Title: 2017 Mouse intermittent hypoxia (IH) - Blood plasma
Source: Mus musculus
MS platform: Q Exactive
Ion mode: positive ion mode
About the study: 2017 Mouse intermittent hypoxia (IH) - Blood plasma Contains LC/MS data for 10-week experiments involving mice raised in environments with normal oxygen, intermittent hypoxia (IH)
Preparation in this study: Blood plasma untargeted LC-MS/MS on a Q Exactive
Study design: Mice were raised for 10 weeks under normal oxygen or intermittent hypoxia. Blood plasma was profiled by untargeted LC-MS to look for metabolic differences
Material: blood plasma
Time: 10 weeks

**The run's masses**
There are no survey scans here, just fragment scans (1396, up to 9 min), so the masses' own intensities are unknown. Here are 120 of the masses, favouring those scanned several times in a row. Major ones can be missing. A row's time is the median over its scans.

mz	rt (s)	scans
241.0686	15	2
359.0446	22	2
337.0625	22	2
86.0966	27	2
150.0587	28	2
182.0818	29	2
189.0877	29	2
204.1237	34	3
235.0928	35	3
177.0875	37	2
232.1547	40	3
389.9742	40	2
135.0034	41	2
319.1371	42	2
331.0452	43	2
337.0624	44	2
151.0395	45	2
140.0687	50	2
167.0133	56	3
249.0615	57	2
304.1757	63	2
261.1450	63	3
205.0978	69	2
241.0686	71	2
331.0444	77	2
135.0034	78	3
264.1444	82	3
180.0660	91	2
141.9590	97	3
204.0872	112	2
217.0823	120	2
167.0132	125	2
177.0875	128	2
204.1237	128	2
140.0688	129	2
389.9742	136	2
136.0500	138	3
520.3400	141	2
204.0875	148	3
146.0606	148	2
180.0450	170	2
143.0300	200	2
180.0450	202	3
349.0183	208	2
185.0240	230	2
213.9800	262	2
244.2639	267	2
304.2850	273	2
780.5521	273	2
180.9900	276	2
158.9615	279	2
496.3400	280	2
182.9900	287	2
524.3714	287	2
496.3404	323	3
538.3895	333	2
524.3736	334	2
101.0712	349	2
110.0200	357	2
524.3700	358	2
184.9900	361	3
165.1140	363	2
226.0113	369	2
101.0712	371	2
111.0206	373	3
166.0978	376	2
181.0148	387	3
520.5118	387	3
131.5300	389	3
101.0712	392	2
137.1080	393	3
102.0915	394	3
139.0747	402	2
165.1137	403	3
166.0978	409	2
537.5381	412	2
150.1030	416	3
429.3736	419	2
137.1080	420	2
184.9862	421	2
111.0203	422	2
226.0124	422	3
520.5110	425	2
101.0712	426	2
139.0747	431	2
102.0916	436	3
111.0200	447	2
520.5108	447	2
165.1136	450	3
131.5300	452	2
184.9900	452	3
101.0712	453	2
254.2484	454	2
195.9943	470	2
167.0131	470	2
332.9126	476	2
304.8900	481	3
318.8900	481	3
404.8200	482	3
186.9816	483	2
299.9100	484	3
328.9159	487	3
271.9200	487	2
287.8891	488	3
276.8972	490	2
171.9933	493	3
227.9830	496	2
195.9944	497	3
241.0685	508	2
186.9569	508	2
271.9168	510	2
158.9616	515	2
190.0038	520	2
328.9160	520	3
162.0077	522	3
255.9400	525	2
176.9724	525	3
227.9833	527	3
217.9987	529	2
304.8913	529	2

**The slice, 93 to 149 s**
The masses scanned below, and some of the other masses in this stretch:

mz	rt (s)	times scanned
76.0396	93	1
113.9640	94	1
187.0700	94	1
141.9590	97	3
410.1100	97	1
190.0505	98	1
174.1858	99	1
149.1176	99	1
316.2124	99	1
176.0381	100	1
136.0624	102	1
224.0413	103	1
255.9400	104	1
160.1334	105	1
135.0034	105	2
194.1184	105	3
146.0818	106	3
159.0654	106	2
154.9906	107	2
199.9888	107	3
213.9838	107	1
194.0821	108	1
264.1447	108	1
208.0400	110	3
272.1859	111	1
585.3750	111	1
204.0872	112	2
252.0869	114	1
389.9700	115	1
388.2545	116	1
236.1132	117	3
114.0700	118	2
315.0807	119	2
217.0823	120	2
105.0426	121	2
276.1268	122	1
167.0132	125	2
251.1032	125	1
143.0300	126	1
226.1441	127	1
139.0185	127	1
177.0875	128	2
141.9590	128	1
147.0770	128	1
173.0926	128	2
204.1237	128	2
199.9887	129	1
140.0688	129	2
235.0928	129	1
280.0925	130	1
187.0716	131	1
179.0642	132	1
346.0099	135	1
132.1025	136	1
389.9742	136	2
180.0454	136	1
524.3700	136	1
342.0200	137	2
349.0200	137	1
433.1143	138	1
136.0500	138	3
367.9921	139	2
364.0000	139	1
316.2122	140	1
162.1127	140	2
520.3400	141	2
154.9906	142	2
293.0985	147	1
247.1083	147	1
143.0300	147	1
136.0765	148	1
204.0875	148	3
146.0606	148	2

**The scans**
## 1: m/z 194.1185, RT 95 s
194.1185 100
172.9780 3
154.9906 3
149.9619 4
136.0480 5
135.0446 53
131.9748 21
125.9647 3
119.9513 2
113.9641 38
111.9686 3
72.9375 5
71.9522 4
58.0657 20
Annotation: C11H16NO2+; most likely C11H15NO2 as [M+H]+. No structure assigned.
Annotated peaks: 58.0657: C3H8N+ (loss of C8H8O2); 135.0446: C8H7O2+ (loss of C3H9N); 194.1185: C11H16NO2+ precursor

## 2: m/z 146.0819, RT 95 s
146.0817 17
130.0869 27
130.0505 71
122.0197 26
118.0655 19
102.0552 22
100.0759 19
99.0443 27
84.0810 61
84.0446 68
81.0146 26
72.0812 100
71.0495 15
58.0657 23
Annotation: C6H12NO3+; most likely C6H11NO3 as [M+H]+. No structure assigned.
Annotated peaks: 58.0657: C3H8N+ (loss of C3H4O3); 71.0495: C4H7O+ (loss of C2H5NO2); 72.0812: C4H10N+ (loss of C2H2O3); 84.0446: C4H6NO+ (loss of C2H6O2); 84.0810: C5H10N+ (loss of CH2O3); 99.0443: C5H7O2+ (loss of CH5NO); 100.0759: C5H10NO+ (loss of CH2O2); 102.0552: C4H8NO2+ (loss of C2H4O); 130.0505: C5H8NO3+ (loss of CH4); 146.0817: C6H12NO3+ precursor

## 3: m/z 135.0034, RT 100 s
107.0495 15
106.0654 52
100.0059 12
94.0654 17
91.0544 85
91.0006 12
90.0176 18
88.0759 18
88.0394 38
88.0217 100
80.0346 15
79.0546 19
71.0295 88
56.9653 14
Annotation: Ion formula probably C2H3N2O5+. Possibly formed in the source. Much of the strong signal is not assigned to this ion.

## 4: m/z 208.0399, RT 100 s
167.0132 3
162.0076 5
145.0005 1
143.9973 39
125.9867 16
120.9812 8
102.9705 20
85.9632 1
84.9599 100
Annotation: Reads as calcium adduct ion (CaC7H10N3O2+).

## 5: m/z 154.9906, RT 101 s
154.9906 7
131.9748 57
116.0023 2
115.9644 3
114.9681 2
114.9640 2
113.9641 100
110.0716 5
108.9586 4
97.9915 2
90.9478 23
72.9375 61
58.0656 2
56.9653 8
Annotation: Likely inorganic or metal-containing ion.

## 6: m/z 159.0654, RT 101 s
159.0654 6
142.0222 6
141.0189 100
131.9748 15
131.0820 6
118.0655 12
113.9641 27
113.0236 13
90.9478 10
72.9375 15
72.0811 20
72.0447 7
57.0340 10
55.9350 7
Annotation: Ion formula C7H11O4+; adduct and structure open. Possibly formed in the source. Much of the strong signal is not assigned to this ion.

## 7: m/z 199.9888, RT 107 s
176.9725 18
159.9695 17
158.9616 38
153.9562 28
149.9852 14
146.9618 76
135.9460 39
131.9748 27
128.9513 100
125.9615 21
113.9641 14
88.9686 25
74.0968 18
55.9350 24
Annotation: Likely inorganic or metal-containing ion.

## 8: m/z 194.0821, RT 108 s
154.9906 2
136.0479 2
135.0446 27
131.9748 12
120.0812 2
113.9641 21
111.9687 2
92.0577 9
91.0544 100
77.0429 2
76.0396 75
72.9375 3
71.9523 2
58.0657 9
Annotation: C10H11NO3, seen as [M+H]+; assigned to Phenylacetylglycine, O=C(O)CNC(=O)Cc1ccccc1.
Annotated peaks: 58.0657: C3H8N+ (loss of C7H4O3); 76.0396: C2H6NO2+ (loss of C8H6O); 91.0544: C7H7+ benzyl/tropylium; 135.0446: C8H7O2+ (loss of C2H5NO)
Ranked candidates for C10H11NO3 [M+H]+: Phenylacetylglycine, O=C(O)CNC(=O)Cc1ccccc1 95%; not listed 5%

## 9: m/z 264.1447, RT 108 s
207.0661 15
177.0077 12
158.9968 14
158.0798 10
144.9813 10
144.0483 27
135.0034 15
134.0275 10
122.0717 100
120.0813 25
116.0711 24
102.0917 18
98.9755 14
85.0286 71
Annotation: acylcarnitine; CAR 4:0;O2; C11H21NO6; [M+H]+.
Annotated peaks: 85.0286: C4H5O2+ (loss of C7H17NO4); 102.0917: C5H12NO+ (loss of C6H10O5); 116.0711: C5H10NO2+ (loss of C6H12O4); 120.0813: C8H10N+

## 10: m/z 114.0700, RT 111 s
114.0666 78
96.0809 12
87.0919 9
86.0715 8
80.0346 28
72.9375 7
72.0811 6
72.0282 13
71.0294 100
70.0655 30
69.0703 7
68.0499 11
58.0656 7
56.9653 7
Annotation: Unknown.

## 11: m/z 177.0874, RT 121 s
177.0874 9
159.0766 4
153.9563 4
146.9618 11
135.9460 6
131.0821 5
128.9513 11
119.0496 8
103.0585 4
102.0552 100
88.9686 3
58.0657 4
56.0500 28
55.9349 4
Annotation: C6H13N2O4+; most likely C6H12N2O4 as [M+H]+. No structure assigned. Class: Carboxylic acids and derivatives.
Annotated peaks: 56.0500: C3H6N+ (loss of C3H7NO4); 58.0657: C3H8N+ (loss of C3H5NO4); 102.0552: C4H8NO2+ (loss of C2H5NO2); 131.0821: C5H11N2O2+ (loss of CH2O2); 177.0874: C6H13N2O4+ precursor
Ranked candidates for C6H12N2O4 [M+H]+: Ethylenediaminediacetic acid, O=C(O)CNCCNCC(=O)O 45%; 2-amino-3-(carboxymethylamino)butanoic acid, CC(NCC(=O)O)C(N)C(=O)O 25%; 2-amino-4-(2-aminoacetyl)oxybutanoic acid, NCC(=O)OCCC(N)C(=O)O 6%; not listed 24%

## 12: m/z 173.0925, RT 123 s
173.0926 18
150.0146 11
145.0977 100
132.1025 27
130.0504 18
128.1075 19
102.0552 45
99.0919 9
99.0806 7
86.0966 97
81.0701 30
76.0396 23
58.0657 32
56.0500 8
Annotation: C7H13N2O3+; most likely C7H12N2O3 as [M+H]+. No structure assigned. Class: Carboxylic acids and derivatives.
Annotated peaks: 56.0500: C3H6N+ (loss of C4H7NO3); 58.0657: C3H8N+ (loss of C4H5NO3); 76.0396: C2H6NO2+ (loss of C5H7NO); 81.0701: C6H9+ (loss of CH4N2O3); 86.0966: C5H12N+ (loss of C2HNO3); 99.0806: C6H11O+ (loss of CH2N2O2); 99.0919: C5H11N2+ (loss of C2H2O3); 102.0552: C4H8NO2+ (loss of C3H5NO); 130.0504: C5H8NO3+ (loss of C2H5N); 145.0977: C6H13N2O2+ (loss of CO); 173.0926: C7H13N2O3+ precursor
Ranked candidates for C7H12N2O3 [M+H]+: 2-(4-methyl-2-oxopiperazin-1-yl)acetic acid, CN1CCN(CC(=O)O)C(=O)C1 9%; 1,4-dimethyl-5-oxopiperazine-2-carboxylic acid, CN1CC(C(=O)O)N(C)CC1=O 4%; not listed 87%

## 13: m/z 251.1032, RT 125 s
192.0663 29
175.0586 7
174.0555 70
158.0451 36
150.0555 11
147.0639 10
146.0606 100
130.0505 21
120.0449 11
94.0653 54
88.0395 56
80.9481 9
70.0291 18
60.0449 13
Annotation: C12H14N2O4, [M+H]+, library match (level 2). SMILES CC(=O)NC(CC(=O)c1ccccc1N)C(=O)O.
Annotated peaks: 60.0449: C2H6NO+ (loss of C10H9NO3); 70.0291: C3H4NO+ (loss of C9H11NO3); 88.0395: C3H6NO2+ (loss of C9H9NO2); 94.0653: C6H8N+ from *c1ccccc1N; 120.0449: C7H6NO+ from *C(=O)c1ccccc1N; 130.0505: C5H8NO3+ from *CC(NC(C)=O)C(=O)O; 146.0606: C9H8NO+ (loss of C3H7NO3); 150.0555: C8H8NO2+ (loss of C4H7NO2); 158.0451: C6H8NO4+ from *C(=O)CC(NC(C)=O)C(=O)O; 174.0555: C10H8NO2+ (loss of C2H7NO2); 192.0663: C10H10NO3+ from *C(CC(=O)c1ccccc1N)C(=O)O

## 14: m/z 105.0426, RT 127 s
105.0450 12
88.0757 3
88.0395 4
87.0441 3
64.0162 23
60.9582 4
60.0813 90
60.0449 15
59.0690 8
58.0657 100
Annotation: Ion formula C4H6N2Na+; adduct and structure open. Another ion of the same compound would help confirm this.

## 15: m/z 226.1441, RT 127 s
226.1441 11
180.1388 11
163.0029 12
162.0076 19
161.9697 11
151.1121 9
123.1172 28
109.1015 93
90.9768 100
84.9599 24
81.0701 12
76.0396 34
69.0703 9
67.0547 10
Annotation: C12H20NO3+; most likely C12H19NO3 as [M+H]+. No structure assigned. Class: Carboxylic acids and derivatives.
Annotated peaks: 67.0547: C5H7+ (loss of C7H13NO3); 69.0703: C5H9+ (loss of C7H11NO3); 76.0396: C2H6NO2+ (loss of C10H14O); 81.0701: C6H9+ (loss of C6H11NO3); 109.1015: C8H13+ (loss of C4H7NO3); 123.1172: C9H15+ (loss of C3H5NO3); 151.1121: C10H15O+ (loss of C2H5NO2); 180.1388: C11H18NO+ (loss of CH2O2); 226.1441: C12H20NO3+ precursor

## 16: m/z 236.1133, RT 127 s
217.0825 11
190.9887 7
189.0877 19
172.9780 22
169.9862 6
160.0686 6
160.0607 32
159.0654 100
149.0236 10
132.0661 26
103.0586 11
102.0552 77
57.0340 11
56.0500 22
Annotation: Ion formula C9H18NO6+; adduct and structure open.
Annotated peaks: 57.0340: C3H5O+ (loss of C6H13NO5); 159.0654: C7H11O4+ (loss of C2H7NO2); 160.0607: C6H10NO4+ (loss of C3H8O2)

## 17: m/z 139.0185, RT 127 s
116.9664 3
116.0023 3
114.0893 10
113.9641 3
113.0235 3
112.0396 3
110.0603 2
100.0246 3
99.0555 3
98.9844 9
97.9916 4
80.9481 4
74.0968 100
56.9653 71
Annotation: Likely inorganic or metal-containing ion. A better scan would help confirm this.

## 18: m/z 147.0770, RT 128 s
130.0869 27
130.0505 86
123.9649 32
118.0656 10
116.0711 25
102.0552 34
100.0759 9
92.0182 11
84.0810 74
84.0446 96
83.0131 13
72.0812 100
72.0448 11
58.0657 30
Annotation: C5H11N2O3+; most likely C5H10N2O3 as [M+H]+. No structure assigned.
Annotated peaks: 58.0657: C3H8N+ (loss of C2H3NO3); 72.0448: C3H6NO+ (loss of C2H5NO2); 72.0812: C4H10N+ (loss of CHNO3); 83.0131: C4H3O2+; 84.0446: C4H6NO+ (loss of CH5NO2); 102.0552: C4H8NO2+ (loss of CH3NO); 130.0505: C5H8NO3+ (loss of NH3)
Ranked candidates for C5H10N2O3 [M+H]+: Glutamine, NC(=O)CCC(N)C(=O)O 17%; not listed 83%

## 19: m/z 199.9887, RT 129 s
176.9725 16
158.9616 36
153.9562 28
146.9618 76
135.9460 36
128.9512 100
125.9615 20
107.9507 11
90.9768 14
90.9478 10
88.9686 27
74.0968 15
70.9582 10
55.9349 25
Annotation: Likely inorganic or metal-containing ion.

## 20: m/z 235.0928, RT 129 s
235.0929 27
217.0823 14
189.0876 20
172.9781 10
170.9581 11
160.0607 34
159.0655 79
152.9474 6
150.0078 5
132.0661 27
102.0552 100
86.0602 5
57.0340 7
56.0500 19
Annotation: [M+H]+ of C8H14N2O6; best candidate, uncertain: Ethylenediaminetriacetic acid, O=C(O)CNCCN(CC(=O)O)CC(=O)O. Class: Carboxylic acids and derivatives.
Annotated peaks: 56.0500: C3H6N+ (loss of C5H9NO6); 57.0340: C3H5O+ (loss of C5H10N2O5); 86.0602: C4H8NO+ (loss of C4H7NO5); 102.0552: C4H8NO2+ (loss of C4H7NO4); 132.0661: C5H10NO3+ (loss of C3H5NO3); 159.0655: C7H11O4+ (loss of CH4N2O2); 160.0607: C6H10NO4+ (loss of C2H5NO2); 189.0876: C7H13N2O4+ (loss of CH2O2); 217.0823: C8H13N2O5+ (loss of H2O); 235.0929: C8H15N2O6+ precursor
Ranked candidates for C8H14N2O6 [M+H]+: Ethylenediaminetriacetic acid, O=C(O)CNCCN(CC(=O)O)CC(=O)O 54%; not listed 46%

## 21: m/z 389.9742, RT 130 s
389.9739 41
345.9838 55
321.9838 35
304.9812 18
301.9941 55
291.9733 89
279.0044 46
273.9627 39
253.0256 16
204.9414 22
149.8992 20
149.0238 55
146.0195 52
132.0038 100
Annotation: Mass differences fit CO2 to 345.9838.

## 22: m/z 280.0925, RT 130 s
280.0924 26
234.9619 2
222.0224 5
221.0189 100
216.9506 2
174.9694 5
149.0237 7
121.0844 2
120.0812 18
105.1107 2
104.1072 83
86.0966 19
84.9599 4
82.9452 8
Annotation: [M+Na]+ of C8H20NO6P; probably Glycero-3-phosphocholine, C[N+](C)(C)CCOP(=O)([O-])OCC(O)CO or a near isomer. Class: Glycerophospholipids.
Annotated peaks: 86.0966: C5H12N+ (loss of C3H8NaO6P); 104.1072: C5H14NO+ (loss of C3H6NaO5P); 120.0812: C8H10N+; 221.0189: C5H11NaO6P+ (loss of C3H9N); 280.0924: C8H20NNaO6P+ precursor
Ranked candidates for C8H20NO6P [M+Na]+: Glycero-3-phosphocholine, C[N+](C)(C)CCOP(=O)([O-])OCC(O)CO 37%; beta-glycerylphosphocholine, C[N+](C)(C)CCOP(=O)([O-])OC(CO)CO 5%; not listed 58%

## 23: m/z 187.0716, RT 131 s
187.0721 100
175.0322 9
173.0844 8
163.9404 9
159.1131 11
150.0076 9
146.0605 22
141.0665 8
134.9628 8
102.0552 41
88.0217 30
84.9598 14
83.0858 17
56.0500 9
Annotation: Ion formula probably C7H11N2O4+. This spectrum alone may not be enough to confirm it.

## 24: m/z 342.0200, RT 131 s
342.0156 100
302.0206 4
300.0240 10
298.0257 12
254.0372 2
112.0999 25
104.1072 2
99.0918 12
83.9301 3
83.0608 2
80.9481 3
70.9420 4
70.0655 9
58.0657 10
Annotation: Low-mass fragments fit 104.1072 C5H14NO+, 99.0918 C5H11N2+, 83.0608 C4H7N2+, 70.0655 C4H8N+, 58.0657 C3H8N+. Often a marker: 70.0655 (proline immonium); isomers are possible.

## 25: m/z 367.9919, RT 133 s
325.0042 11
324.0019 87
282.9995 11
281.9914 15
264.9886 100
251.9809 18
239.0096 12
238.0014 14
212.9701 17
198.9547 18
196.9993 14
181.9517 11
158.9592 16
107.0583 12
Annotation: Reads as iron adduct ion (FeC9H14NO11+). A better scan would help confirm this.

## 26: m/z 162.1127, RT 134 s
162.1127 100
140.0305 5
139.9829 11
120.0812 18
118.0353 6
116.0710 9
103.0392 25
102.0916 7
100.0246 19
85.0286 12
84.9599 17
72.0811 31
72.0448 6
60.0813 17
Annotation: Ion formula C7H16NO3+; adduct and structure open.
Annotated peaks: 60.0813: C3H10N+ (loss of C4H6O3); 72.0448: C3H6NO+ (loss of C4H10O2); 72.0811: C4H10N+ (loss of C3H6O3); 85.0286: C4H5O2+; 102.0916: C5H12NO+ (loss of C2H4O2); 103.0392: C4H7O3+ (loss of C3H9N); 116.0710: C5H10NO2+ (loss of C2H6O); 162.1127: C7H16NO3+ precursor

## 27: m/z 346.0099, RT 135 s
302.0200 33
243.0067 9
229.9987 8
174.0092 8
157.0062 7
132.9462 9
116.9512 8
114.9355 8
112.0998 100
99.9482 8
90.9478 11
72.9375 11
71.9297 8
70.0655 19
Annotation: Reads as iron adduct ion (FeC10H14N2O8+).

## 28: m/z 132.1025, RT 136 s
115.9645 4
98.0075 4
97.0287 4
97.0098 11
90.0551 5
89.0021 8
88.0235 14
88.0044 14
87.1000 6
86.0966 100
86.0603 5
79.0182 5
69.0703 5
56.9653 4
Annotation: C6H14NO2+; most likely C6H13NO2 as [M+H]+. No structure assigned. Class: Carboxylic acids and derivatives.
Annotated peaks: 69.0703: C5H9+ (loss of CH5NO2); 86.0603: C4H8NO+ (loss of C2H6O); 86.0966: C5H12N+ (loss of CH2O2); 90.0551: C3H8NO2+ (loss of C3H6)
Ranked candidates for C6H13NO2 [M+H]+: Leucine, CC(C)CC(N)C(=O)O 34%; Isoleucine, CCC(C)C(N)C(=O)O 8%; Norleucine, CCCCC(N)C(=O)O 3%; not listed 55%

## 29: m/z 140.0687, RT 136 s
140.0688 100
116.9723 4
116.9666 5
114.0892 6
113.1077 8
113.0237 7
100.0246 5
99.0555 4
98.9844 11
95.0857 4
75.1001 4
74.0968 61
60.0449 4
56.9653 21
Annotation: Low-mass fragments fit 99.0555 C4H7N2O+, 60.0449 C2H6NO+.

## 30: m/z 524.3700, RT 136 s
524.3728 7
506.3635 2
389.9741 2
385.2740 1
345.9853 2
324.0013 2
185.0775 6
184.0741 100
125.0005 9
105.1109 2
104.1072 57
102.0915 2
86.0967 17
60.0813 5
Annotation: LPC 18:0, C26H54NO7P, [M+H]+; lysophosphatidylcholine by its class-specific fragments.
Annotated peaks: 60.0813: C3H10N+; 86.0967: C5H12N+; 104.1072: C5H14NO+; 125.0005: C2H6O4P+; 184.0741: C5H15NO4P+; 524.3728: C26H55NO7P+ precursor

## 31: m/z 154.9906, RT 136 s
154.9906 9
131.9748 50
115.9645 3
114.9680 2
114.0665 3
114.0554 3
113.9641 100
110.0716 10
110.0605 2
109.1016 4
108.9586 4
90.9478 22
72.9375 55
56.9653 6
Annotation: Likely inorganic or metal-containing ion.

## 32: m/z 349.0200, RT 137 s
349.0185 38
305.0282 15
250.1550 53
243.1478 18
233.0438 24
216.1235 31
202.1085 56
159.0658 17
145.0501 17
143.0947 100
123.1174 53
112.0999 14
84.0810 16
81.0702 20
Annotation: Low-mass fragments fit 123.1174 C9H15+, 84.0810 C5H10N+, 81.0702 C6H9+. Often a marker: 84.0810 (lysine or pipecolate immonium); isomers are possible.

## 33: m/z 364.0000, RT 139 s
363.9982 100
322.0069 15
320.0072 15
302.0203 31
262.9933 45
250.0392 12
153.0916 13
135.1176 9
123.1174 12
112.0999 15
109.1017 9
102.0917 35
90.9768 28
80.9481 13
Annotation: Low-mass fragments fit 135.1176 C10H15+, 123.1174 C9H15+, 109.1017 C8H13+.

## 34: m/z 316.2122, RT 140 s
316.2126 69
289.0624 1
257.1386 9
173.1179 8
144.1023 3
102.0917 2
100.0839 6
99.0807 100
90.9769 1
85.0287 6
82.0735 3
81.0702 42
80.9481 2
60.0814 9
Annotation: Ion formula C16H30NO5+; adduct and structure open.
Annotated peaks: 60.0814: C3H10N+; 81.0702: C6H9+; 85.0287: C4H5O2+; 99.0807: C6H11O+; 173.1179: C9H17O3+ (loss of C7H13NO2); 257.1386: C13H21O5+ (loss of C3H9N); 316.2126: C16H30NO5+ precursor

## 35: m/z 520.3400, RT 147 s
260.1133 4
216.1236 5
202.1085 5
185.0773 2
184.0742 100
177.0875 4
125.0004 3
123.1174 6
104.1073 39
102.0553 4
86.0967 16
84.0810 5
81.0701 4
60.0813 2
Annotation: lysophosphatidylcholine; LPC 18:2; C26H50NO7P; [M+H]+.
Annotated peaks: 84.0810: C5H10N+; 86.0967: C5H12N+; 102.0553: C4H8NO2+; 104.1073: C5H14NO+; 123.1174: C9H15+; 184.0742: C5H15NO4P+; 202.1085: C9H16NO4+; 216.1236: C10H18NO4+

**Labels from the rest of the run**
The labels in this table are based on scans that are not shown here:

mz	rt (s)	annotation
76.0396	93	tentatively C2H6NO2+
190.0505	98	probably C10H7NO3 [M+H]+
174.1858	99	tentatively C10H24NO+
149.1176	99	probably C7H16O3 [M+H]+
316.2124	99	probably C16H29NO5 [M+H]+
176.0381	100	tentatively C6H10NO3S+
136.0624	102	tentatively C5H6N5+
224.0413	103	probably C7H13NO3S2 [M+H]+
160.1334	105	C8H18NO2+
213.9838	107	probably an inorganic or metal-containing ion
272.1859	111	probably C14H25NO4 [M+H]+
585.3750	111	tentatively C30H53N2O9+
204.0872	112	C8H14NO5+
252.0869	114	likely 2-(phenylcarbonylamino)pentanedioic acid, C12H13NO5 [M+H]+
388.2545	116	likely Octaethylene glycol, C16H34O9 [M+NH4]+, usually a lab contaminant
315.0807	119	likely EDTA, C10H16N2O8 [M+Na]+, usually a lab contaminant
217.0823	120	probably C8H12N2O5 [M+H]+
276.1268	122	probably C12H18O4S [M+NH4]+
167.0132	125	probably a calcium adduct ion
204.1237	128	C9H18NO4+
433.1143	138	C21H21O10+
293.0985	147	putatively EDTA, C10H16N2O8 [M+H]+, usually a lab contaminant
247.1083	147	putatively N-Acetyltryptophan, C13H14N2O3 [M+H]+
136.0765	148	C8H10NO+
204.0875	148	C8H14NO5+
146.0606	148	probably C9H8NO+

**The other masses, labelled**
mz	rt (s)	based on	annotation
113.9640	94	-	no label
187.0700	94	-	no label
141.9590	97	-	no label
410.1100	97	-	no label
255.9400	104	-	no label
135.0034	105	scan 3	tentatively C2H3N2O5+ (the spectrum may be mixed)
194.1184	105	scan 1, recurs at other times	probably C11H15NO2 [M+H]+ (perhaps background, or a peak's tail)
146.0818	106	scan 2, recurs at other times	probably C6H11NO3 [M+H]+ (perhaps background, or a peak's tail)
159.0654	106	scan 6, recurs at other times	probably C7H11O4+ (the spectrum may be mixed) (perhaps background, or a peak's tail)
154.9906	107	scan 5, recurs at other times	probably an inorganic or metal-containing ion (perhaps background, or a peak's tail)
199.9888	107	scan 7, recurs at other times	probably an inorganic or metal-containing ion (perhaps background, or a peak's tail)
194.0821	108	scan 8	Phenylacetylglycine, C10H11NO3 [M+H]+
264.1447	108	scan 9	CAR 4:0;O2, C11H21NO6 [M+H]+
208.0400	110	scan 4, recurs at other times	probably a calcium adduct ion (perhaps background, or a peak's tail)
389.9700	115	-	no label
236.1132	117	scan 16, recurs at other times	C9H18NO6+ (perhaps background, or a peak's tail)
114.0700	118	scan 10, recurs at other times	no label (perhaps background, or a peak's tail)
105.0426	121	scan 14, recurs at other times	probably C4H6N2Na+ (perhaps background, or a peak's tail)
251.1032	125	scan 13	putatively CC(=O)NC(CC(=O)c1ccccc1N)C(=O)O, C12H14N2O4 [M+H]+
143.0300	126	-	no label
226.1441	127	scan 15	probably C12H19NO3 [M+H]+
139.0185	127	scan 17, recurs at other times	probably an inorganic or metal-containing ion (perhaps background, or a peak's tail)
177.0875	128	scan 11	probably C6H12N2O4 [M+H]+
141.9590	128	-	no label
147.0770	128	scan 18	probably C5H10N2O3 [M+H]+
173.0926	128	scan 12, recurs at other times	probably C7H12N2O3 [M+H]+ (perhaps background, or a peak's tail)
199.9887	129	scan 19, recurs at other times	probably an inorganic or metal-containing ion (perhaps background, or a peak's tail)
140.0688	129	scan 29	no label
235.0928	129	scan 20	tentatively Ethylenediaminetriacetic acid, C8H14N2O6 [M+H]+
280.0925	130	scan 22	likely Glycero-3-phosphocholine or an isomer, C8H20NO6P [M+Na]+
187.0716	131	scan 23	tentatively C7H11N2O4+
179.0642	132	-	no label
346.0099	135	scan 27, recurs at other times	probably an iron adduct ion (perhaps background, or a peak's tail)
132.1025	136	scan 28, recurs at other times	probably C6H13NO2 [M+H]+ (perhaps background, or a peak's tail)
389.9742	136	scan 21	no label
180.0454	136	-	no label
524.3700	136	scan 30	LPC 18:0, C26H54NO7P [M+H]+
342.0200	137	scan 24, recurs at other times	no label (perhaps background, or a peak's tail)
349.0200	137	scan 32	no label
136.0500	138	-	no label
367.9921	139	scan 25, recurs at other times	probably an iron adduct ion (perhaps background, or a peak's tail)
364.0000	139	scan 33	no label
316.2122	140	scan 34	C16H30NO5+
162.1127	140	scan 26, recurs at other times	C7H16NO3+ (perhaps background, or a peak's tail)
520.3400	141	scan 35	LPC 18:2, C26H50NO7P [M+H]+
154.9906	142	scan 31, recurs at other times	probably an inorganic or metal-containing ion (perhaps background, or a peak's tail)
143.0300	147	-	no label